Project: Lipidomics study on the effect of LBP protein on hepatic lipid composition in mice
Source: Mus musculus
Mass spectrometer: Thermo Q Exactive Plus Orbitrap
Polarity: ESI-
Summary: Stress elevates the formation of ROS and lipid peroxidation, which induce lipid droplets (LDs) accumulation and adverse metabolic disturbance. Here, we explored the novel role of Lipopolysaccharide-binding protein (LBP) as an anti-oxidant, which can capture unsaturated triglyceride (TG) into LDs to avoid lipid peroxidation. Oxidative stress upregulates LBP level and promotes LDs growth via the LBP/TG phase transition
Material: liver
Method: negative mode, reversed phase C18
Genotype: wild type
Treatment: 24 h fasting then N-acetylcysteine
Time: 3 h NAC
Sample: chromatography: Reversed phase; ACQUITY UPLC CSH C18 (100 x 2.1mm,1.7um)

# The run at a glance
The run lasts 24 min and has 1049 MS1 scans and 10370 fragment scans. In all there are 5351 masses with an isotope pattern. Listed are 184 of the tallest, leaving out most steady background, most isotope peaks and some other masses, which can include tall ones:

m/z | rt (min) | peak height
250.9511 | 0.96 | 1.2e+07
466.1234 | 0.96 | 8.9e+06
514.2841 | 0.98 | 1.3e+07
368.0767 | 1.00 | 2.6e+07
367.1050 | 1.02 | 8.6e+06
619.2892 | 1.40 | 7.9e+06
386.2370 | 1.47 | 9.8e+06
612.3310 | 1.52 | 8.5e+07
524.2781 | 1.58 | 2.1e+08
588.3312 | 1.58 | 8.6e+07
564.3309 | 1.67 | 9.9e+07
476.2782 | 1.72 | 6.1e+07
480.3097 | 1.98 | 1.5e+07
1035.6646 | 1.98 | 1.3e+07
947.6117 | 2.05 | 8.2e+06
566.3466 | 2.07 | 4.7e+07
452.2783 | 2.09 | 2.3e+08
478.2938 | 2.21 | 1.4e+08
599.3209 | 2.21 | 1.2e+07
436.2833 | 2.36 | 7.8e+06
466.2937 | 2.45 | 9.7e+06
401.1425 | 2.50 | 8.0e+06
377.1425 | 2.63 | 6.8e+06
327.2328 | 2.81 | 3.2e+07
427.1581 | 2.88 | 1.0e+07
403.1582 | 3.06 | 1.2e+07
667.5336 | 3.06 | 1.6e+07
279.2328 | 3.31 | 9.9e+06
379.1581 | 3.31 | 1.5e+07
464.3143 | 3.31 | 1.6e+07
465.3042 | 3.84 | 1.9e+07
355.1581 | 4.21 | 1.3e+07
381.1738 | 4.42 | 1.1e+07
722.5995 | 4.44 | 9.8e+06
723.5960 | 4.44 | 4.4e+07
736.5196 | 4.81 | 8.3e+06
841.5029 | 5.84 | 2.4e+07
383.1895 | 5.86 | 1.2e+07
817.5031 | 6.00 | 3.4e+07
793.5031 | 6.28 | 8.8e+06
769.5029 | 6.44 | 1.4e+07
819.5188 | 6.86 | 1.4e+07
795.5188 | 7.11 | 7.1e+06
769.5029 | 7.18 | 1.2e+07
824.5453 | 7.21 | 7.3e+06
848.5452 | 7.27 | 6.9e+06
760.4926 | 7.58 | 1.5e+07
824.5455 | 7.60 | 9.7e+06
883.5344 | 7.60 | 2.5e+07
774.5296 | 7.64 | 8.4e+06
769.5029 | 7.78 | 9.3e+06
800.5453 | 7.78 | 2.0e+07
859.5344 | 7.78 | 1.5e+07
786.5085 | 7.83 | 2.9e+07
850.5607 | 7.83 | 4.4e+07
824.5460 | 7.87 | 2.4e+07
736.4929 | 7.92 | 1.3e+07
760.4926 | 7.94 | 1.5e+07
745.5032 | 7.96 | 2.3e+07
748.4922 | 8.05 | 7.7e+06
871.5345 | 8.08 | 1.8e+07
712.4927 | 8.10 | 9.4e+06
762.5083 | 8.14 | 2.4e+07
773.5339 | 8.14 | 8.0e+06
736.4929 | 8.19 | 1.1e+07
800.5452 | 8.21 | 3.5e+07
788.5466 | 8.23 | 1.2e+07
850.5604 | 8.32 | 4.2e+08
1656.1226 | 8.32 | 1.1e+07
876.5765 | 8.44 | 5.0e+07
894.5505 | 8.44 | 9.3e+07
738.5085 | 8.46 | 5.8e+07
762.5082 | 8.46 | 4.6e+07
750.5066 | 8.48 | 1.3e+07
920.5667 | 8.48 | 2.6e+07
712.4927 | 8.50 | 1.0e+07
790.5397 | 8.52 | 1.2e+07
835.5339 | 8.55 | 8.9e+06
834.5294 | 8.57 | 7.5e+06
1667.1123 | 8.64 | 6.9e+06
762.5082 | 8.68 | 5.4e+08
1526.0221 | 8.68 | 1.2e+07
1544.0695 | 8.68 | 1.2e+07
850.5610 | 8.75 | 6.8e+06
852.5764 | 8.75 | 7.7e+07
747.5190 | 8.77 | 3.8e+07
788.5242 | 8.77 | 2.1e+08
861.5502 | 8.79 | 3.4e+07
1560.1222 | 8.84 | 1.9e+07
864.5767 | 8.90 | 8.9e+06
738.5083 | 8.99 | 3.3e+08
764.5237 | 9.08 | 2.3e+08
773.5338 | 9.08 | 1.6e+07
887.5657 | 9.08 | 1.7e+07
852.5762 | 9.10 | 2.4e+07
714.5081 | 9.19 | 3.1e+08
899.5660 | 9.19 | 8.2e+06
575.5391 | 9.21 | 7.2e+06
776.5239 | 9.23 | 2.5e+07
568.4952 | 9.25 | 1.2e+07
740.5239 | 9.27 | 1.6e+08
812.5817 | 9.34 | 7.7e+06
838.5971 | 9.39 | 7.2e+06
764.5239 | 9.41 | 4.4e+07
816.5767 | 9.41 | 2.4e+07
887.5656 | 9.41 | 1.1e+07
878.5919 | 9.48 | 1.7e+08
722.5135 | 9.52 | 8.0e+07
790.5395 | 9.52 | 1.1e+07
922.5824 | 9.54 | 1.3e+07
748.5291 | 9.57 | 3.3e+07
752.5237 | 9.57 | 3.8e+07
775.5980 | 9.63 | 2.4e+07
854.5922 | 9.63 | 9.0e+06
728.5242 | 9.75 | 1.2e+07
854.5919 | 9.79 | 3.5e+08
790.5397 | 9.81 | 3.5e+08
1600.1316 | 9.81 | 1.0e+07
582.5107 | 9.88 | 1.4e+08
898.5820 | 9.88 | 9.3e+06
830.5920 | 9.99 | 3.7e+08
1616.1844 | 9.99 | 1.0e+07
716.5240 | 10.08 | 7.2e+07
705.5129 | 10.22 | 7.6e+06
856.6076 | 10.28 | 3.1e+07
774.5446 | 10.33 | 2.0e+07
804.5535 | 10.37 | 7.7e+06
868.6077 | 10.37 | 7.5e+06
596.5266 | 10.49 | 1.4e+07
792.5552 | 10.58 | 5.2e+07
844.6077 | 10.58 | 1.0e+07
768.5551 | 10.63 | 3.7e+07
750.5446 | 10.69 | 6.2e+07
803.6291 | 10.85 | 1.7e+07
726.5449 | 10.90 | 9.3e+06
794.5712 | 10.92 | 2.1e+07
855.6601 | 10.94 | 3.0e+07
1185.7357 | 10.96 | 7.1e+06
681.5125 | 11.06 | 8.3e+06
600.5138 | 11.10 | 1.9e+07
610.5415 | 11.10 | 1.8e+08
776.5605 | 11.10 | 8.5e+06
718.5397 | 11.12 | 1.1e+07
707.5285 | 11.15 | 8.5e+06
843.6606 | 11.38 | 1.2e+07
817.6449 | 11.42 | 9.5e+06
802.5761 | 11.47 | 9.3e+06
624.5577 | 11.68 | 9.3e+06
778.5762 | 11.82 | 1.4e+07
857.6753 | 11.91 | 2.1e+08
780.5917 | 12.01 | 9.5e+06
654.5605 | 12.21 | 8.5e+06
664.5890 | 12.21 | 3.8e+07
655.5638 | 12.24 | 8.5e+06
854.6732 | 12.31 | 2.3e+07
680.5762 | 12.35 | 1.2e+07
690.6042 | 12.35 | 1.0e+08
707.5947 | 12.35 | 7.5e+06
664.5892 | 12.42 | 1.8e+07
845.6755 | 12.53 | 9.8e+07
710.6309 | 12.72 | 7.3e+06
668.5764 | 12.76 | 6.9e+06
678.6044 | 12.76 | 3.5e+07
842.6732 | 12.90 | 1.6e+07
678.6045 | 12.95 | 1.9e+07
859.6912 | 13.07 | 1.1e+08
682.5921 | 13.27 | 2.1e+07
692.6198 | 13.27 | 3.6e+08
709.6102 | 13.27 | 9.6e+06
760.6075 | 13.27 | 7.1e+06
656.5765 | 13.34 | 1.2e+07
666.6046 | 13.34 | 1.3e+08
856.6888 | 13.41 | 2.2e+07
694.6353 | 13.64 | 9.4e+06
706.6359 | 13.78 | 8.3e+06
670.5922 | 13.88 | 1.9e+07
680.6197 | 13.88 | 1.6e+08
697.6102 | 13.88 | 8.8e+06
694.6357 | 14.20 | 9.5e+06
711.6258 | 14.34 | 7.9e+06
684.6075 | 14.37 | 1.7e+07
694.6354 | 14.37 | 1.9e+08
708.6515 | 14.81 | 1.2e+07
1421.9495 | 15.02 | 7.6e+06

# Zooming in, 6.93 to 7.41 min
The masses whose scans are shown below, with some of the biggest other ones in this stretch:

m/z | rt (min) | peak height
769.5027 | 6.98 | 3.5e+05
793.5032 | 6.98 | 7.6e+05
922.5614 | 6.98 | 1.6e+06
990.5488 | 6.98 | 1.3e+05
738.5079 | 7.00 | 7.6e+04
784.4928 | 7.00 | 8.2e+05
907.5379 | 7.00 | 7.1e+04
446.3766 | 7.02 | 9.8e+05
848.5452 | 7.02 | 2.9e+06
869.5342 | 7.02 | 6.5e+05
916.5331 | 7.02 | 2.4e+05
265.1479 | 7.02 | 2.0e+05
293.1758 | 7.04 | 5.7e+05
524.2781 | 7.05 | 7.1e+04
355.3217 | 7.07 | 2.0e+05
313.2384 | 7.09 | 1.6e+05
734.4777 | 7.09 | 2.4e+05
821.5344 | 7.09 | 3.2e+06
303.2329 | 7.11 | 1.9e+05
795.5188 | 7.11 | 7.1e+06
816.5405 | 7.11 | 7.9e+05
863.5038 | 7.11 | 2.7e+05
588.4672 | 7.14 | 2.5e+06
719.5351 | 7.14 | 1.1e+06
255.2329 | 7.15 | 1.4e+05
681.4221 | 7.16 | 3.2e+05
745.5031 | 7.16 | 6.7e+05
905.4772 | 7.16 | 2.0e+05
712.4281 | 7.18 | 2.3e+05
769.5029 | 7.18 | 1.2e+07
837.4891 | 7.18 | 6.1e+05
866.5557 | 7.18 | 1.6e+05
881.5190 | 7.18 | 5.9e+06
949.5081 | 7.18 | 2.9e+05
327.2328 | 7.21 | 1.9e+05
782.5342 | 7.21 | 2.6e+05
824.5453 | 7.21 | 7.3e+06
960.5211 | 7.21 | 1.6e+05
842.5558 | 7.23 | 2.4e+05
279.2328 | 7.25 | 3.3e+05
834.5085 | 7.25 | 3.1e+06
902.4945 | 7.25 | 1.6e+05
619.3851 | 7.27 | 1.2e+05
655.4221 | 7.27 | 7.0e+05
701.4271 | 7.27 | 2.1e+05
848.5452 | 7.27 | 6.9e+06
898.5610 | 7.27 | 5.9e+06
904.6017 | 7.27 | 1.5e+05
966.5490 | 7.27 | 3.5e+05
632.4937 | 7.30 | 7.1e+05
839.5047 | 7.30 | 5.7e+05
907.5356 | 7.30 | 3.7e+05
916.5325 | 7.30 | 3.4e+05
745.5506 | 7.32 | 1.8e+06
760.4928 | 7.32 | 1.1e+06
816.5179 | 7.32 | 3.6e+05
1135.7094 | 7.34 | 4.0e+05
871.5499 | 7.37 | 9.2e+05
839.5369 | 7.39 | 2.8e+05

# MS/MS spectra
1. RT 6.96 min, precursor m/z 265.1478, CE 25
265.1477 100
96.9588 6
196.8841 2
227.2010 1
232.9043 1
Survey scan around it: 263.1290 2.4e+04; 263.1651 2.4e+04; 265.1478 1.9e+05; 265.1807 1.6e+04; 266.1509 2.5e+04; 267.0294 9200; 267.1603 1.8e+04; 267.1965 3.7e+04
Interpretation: Best ion formula, uncertain: C12H25O4S-.

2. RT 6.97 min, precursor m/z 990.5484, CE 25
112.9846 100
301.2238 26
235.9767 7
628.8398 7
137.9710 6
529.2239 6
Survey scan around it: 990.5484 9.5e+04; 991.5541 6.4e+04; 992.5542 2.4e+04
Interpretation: Best ion formula, uncertain: C54H82NNaO12P-. Another ion of the same compound would help confirm this. (p = 0.59).
Peak assignments:
112.9846 C2H2NaO4-

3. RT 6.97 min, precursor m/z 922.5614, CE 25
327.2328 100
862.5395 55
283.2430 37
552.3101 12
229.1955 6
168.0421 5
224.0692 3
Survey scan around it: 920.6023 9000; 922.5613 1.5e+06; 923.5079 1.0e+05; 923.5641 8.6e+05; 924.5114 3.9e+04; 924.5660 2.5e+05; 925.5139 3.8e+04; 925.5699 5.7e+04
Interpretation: Level 3: PC 22:6_22:6 | C52H80NO8P | [M+HCOO]-. Double-bond positions are not determined.
Peak assignments:
862.5395 C51H77NO8P-
327.2328 C22H31O2-
283.2430 C21H31-
229.1955 C17H25-
168.0421 C4H11NO4P-

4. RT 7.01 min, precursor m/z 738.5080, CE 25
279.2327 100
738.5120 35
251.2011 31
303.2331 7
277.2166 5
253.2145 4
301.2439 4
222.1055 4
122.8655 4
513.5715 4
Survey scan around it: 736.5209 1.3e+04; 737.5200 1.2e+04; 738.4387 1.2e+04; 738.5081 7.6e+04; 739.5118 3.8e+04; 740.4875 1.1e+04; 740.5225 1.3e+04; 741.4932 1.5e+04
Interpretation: Likely formula C41H74NO8P ([M-H]-, ion C41H73NO8P-). (p = 0.85).
Peak assignments:
738.5120 precursor
303.2331 C20H31O2-
279.2327 C18H31O2-
277.2166 C18H29O2-
251.2011 C16H27O2-

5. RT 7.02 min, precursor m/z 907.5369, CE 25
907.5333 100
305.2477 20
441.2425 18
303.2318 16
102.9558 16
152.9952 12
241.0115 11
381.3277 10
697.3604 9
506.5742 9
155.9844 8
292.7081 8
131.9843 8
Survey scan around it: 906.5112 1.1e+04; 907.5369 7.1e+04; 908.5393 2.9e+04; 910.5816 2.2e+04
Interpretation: Level 3: PI 20:3_20:4 | C49H81O13P | [M-H]-.
Peak assignments:
907.5333 precursor
441.2425 C30H33O3-
305.2477 C20H33O2-
303.2318 C20H31O2-
241.0115 C6H10O8P-
152.9952 C3H6O5P-

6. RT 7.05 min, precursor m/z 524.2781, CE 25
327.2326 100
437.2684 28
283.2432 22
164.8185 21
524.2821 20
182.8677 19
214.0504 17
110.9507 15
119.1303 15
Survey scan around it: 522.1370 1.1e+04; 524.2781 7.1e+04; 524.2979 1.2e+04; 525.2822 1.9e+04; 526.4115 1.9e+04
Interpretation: Likely formula C27H44NO7P ([M-H]-, ion C27H43NO7P-). (p = 0.94).
Peak assignments:
524.2821 precursor
437.2684 C24H40NO4P-•
327.2326 C22H31O2-
283.2432 C21H31-
214.0504 C12H8NO3-

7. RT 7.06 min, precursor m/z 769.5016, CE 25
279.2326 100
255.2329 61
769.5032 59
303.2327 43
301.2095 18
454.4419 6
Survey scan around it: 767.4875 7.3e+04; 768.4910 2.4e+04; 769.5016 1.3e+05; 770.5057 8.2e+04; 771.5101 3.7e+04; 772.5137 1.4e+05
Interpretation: Likely formula C42H75O10P ([M-H]-, ion C42H74O10P-). (p = 0.97).
Peak assignments:
769.5032 precursor
303.2327 C20H31O2-
279.2326 C18H31O2-
255.2329 C16H31O2-

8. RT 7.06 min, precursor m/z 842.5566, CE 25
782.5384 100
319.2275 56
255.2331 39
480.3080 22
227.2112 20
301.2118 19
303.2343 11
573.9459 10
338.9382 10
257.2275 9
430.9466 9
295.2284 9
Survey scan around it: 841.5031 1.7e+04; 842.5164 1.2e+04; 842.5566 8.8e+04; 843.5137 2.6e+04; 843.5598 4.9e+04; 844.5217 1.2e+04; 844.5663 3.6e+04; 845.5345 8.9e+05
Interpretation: Composition C45H81NO11P-; not identified further.

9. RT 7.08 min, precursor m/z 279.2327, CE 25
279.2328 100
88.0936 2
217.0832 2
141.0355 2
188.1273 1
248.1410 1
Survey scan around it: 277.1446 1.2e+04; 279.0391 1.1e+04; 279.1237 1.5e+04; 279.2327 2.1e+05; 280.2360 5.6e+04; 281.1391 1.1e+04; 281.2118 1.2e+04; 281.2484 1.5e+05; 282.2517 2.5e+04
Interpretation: Composition C18H31O2-; not identified further. May be an in-source fragment.

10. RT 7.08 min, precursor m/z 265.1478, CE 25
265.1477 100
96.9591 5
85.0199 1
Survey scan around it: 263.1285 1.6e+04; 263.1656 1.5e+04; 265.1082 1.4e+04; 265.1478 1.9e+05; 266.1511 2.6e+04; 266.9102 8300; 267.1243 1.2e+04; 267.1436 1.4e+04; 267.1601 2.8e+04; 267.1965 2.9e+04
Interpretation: Reads as inorganic or metal-containing ion. A better scan would help confirm this. (p = 0.78)

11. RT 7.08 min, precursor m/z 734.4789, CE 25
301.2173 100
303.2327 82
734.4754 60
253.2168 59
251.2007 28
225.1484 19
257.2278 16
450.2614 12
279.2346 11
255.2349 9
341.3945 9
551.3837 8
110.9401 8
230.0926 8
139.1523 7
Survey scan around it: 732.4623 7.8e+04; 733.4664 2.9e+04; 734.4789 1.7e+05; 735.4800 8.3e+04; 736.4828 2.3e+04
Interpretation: Likely formula C41H70NO8P ([M-H]-, ion C41H69NO8P-). (p = 0.94).
Peak assignments:
734.4754 precursor
450.2614 C21H41NO7P-
303.2327 C20H31O2-
301.2173 C20H29O2-
257.2278 C19H29-
253.2168 C16H29O2-
251.2007 C16H27O2-
225.1484 C13H21O3-

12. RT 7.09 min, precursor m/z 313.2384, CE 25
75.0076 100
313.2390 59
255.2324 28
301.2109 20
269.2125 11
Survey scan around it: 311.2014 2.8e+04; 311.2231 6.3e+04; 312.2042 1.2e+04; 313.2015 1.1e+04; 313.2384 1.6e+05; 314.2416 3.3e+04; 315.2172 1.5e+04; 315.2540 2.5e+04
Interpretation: Likely formula C18H34O4 ([M-H]-, ion C18H33O4-).

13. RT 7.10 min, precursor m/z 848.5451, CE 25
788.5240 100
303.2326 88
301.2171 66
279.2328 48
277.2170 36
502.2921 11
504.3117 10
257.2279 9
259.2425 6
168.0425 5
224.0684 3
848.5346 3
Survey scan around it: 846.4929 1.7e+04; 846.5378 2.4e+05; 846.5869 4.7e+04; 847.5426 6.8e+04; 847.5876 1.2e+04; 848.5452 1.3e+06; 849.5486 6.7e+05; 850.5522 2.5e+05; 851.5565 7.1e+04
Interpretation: Level 3: PC 38:7 | C46H78NO8P | [M+HCOO]-. Sum composition; the individual chains are not resolved.
Peak assignments:
848.5346 precursor
788.5240 C45H75NO8P-
502.2921 C25H45NO7P-
303.2326 C20H31O2-
301.2171 C20H29O2-
279.2328 C18H31O2-
277.2170 C18H29O2-
259.2425 C19H31-
257.2279 C19H29-
168.0425 C4H11NO4P-

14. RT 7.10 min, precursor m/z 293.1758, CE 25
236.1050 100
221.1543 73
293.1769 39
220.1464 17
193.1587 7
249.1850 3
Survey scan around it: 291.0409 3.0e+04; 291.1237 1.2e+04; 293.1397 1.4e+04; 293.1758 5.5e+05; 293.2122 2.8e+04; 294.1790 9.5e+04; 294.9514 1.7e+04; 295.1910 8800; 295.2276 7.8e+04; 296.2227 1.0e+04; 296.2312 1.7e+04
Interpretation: Composition C17H25O4-; not identified further. (p = 1.00).
Peak assignments:
293.1769 precursor
236.1050 C13H16O4-•
221.1543 C14H21O2-
220.1464 C14H20O2-•
193.1587 C13H21O-

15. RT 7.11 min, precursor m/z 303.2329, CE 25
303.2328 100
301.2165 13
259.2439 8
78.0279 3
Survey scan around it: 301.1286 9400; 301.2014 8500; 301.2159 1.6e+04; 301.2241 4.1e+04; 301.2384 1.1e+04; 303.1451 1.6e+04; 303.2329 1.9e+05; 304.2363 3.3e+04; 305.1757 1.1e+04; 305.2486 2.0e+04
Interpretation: Composition C20H31O2-; not identified further. May be an in-source fragment.

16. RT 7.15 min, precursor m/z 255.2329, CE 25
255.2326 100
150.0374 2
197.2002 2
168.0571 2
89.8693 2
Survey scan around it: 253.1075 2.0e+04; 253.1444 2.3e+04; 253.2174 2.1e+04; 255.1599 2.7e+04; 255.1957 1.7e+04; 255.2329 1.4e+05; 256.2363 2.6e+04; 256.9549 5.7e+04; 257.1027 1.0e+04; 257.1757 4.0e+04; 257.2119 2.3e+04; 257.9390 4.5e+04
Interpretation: Best ion formula, uncertain: C16H31O2-. May be an in-source fragment.

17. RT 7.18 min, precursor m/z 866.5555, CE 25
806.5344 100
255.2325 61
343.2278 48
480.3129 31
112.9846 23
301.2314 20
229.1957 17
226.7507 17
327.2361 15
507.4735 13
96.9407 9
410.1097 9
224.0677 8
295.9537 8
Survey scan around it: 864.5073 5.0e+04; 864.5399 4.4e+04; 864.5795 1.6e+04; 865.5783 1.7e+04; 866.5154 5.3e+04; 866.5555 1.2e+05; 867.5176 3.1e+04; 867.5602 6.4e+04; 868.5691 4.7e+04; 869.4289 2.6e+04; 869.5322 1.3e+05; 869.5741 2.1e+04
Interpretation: Probably PE 40:6;O, C45H78NO9P, as [M+CH3COO]-. Another ion of the same compound would help confirm this. (p = 0.79).
Peak assignments:
806.5344 C45H77NO9P-
480.3129 C30H42NO4-
343.2278 C22H31O3-
255.2325 C16H31O2-
229.1957 C17H25-

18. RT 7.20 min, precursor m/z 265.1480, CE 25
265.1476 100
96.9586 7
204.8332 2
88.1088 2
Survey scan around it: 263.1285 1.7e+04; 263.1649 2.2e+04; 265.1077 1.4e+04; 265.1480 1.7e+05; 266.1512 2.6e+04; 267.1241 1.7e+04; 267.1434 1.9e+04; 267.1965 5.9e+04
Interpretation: Best ion formula, uncertain: C12H25O4S-.

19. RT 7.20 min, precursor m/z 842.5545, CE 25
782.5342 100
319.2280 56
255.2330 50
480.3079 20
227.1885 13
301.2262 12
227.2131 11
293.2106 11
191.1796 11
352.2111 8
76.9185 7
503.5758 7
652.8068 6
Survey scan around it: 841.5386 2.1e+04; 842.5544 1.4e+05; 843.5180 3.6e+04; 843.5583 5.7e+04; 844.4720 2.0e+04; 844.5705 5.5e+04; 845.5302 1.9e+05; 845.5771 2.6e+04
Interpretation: Probably PC 36:4;O, C44H80NO9P, as [M+HCOO]-. (p = 0.85).
Peak assignments:
782.5342 C43H77NO9P-
480.3079 C23H47NO7P-
319.2280 C20H31O3-
255.2330 C16H31O2-
191.1796 C14H23-

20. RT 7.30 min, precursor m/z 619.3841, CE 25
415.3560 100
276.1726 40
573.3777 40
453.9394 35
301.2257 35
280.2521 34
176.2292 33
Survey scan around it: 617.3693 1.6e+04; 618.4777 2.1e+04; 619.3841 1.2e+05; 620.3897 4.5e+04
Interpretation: Best ion formula, uncertain: C35H55O9-. A better scan would help confirm this.

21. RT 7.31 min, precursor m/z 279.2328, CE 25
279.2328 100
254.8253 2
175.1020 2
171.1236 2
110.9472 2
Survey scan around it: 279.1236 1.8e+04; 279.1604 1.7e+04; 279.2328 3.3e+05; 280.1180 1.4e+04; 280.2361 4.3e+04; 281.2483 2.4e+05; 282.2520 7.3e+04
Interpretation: Best ion formula, uncertain: C18H31O2-. Another ion of the same compound would help confirm this.

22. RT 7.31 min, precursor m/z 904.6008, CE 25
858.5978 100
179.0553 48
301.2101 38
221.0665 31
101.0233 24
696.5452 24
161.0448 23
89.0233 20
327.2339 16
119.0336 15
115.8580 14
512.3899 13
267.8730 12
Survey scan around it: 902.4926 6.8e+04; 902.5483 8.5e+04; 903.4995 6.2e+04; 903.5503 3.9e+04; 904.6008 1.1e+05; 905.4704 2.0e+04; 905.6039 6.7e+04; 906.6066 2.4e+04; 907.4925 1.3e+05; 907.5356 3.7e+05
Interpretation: Composition C47H86NO15-; not identified further.

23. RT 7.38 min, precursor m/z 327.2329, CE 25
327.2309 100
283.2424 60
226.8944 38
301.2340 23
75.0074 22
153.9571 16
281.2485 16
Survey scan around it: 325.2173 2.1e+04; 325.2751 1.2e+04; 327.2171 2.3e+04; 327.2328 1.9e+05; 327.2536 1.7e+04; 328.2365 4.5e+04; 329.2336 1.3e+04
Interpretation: Best ion formula, uncertain: C22H31O2-. May be an in-source fragment.

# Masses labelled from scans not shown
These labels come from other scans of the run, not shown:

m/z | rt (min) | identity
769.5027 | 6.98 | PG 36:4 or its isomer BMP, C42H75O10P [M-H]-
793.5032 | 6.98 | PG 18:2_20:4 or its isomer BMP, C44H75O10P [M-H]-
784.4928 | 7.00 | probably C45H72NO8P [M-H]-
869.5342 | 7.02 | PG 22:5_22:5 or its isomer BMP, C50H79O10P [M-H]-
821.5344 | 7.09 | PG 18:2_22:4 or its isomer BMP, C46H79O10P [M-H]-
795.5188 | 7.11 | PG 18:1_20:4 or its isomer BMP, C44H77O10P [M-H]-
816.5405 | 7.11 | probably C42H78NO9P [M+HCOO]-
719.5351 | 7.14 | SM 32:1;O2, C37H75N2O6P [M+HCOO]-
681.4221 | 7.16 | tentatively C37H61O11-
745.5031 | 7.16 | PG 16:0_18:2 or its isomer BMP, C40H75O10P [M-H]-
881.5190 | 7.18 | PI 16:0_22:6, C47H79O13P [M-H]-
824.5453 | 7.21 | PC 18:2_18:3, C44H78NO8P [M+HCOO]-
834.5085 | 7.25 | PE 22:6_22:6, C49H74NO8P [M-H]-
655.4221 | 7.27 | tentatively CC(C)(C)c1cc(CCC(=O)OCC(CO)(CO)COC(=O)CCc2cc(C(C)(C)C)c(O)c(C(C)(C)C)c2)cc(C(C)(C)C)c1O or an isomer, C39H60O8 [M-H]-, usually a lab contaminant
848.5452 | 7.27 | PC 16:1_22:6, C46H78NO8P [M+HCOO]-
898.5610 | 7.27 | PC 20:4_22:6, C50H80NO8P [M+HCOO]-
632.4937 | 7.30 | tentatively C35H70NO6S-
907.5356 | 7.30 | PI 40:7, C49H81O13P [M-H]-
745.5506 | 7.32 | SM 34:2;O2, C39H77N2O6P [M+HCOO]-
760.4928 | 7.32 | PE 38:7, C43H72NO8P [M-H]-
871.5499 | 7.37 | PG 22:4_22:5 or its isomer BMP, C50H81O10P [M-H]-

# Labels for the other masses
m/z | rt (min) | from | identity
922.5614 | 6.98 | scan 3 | PC 22:6_22:6, C52H80NO8P [M+HCOO]-
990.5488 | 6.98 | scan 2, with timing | probably [M+HCOO+HCOONa]- of the molecule that gives 922.5614 (PC 22:6_22:6)
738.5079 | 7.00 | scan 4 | probably C41H74NO8P [M-H]-
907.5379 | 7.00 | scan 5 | PI 20:3_20:4, C49H81O13P [M-H]-
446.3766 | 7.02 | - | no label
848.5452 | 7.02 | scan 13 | PC 38:7, C46H78NO8P [M+HCOO]-
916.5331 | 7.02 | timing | probably [M+HCOO+HCOONa]- of the molecule that gives 848.5452 (PC 38:7)
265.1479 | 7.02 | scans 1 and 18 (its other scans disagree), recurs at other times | tentatively C12H25O4S- (perhaps background, or a peak's tail)
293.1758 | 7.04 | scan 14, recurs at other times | C17H25O4- (perhaps background, or a peak's tail)
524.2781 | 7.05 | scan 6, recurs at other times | probably C27H44NO7P [M-H]- (perhaps background, or a peak's tail)
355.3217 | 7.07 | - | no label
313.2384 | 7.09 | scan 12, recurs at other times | probably C18H34O4 [M-H]- (perhaps background, or a peak's tail)
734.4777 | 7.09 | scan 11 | probably C41H70NO8P [M-H]-
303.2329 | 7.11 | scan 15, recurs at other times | probably C20H31O2- (perhaps background, or a peak's tail)
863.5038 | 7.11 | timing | probably [M-H+HCOONa]- of the molecule that gives 795.5188 (PG 18:1_20:4 or its isomer BMP)
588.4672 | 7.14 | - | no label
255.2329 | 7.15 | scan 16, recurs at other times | tentatively C16H31O2- (perhaps background, or a peak's tail)
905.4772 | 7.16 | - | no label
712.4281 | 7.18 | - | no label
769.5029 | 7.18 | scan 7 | probably C42H75O10P [M-H]-
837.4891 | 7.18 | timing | probably [M-H+HCOONa]- of the molecule that gives 769.5029 (C42H75O10P)
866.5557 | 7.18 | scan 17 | likely PE 40:6;O, C45H78NO9P [M+CH3COO]-
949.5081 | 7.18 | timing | probably [M-H+HCOONa]- of the molecule that gives 881.5190 (PI 16:0_22:6)
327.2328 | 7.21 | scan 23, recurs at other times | tentatively C22H31O2- (perhaps background, or a peak's tail)
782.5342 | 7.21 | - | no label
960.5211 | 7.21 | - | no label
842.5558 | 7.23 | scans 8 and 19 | likely PC 36:4;O, C44H80NO9P [M+HCOO]-
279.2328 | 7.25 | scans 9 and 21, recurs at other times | probably C18H31O2- (perhaps background, or a peak's tail)
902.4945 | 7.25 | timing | probably [M-H+HCOONa]- of the molecule that gives 834.5085 (PE 22:6_22:6)
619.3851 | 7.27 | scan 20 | tentatively C35H55O9-
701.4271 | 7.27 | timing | probably [M+HCOO]- of the molecule that gives 655.4221 (C39H60O8), usually a lab contaminant
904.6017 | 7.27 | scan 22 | probably C47H86NO15-
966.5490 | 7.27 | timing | probably [M+HCOO+HCOONa]- of the molecule that gives 898.5610 (PC 20:4_22:6)
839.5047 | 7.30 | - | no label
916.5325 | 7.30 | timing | probably [M+HCOO+HCOONa]- of the molecule that gives 848.5452 (PC 16:1_22:6)
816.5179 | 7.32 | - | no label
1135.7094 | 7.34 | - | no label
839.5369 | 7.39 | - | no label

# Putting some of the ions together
- At 6.98 min, 2 masses probably come from one molecule, PC 22:6_22:6 (C52H80NO8P): 922.5614 [M+HCOO]- and 990.5488 [M+HCOO+HCOONa]-.
- At 7.02 min, 2 masses probably come from one molecule, PC 38:7 (C46H78NO8P): 848.5452 [M+HCOO]- and 916.5331 [M+HCOO+HCOONa]-.
- At 7.11 min, 2 masses probably come from one molecule, PG 18:1_20:4 or its isomer BMP (C44H77O10P): 795.5188 [M-H]- and 863.5038 [M-H+HCOONa]-.
- At 7.18 min, 2 masses probably come from one molecule, PI 16:0_22:6 (C47H79O13P): 881.5190 [M-H]- and 949.5081 [M-H+HCOONa]-.
- At 7.18 min, 2 masses probably come from one molecule, C42H75O10P: 769.5029 [M-H]- and 837.4891 [M-H+HCOONa]-.
- At 7.25 min, 2 masses probably come from one molecule, PE 22:6_22:6 (C49H74NO8P): 834.5085 [M-H]- and 902.4945 [M-H+HCOONa]-.
- At 7.27 min, 2 masses probably come from one molecule, PC 16:1_22:6 (C46H78NO8P): 848.5452 [M+HCOO]- and 916.5325 [M+HCOO+HCOONa]-.
- At 7.27 min, 2 masses probably come from one molecule, PC 20:4_22:6 (C50H80NO8P): 898.5610 [M+HCOO]- and 966.5490 [M+HCOO+HCOONa]-.
- At 7.27 min, 2 masses probably come from one molecule, tentatively CC(C)(C)c1cc(CCC(=O)OCC(CO)(CO)COC(=O)CCc2cc(C(C)(C)C)c(O)c(C(C)(C)C)c2)cc(C(C)(C)C)c1O or an isomer (C39H60O8), usually a lab contaminant: 655.4221 [M-H]- and 701.4271 [M+HCOO]-.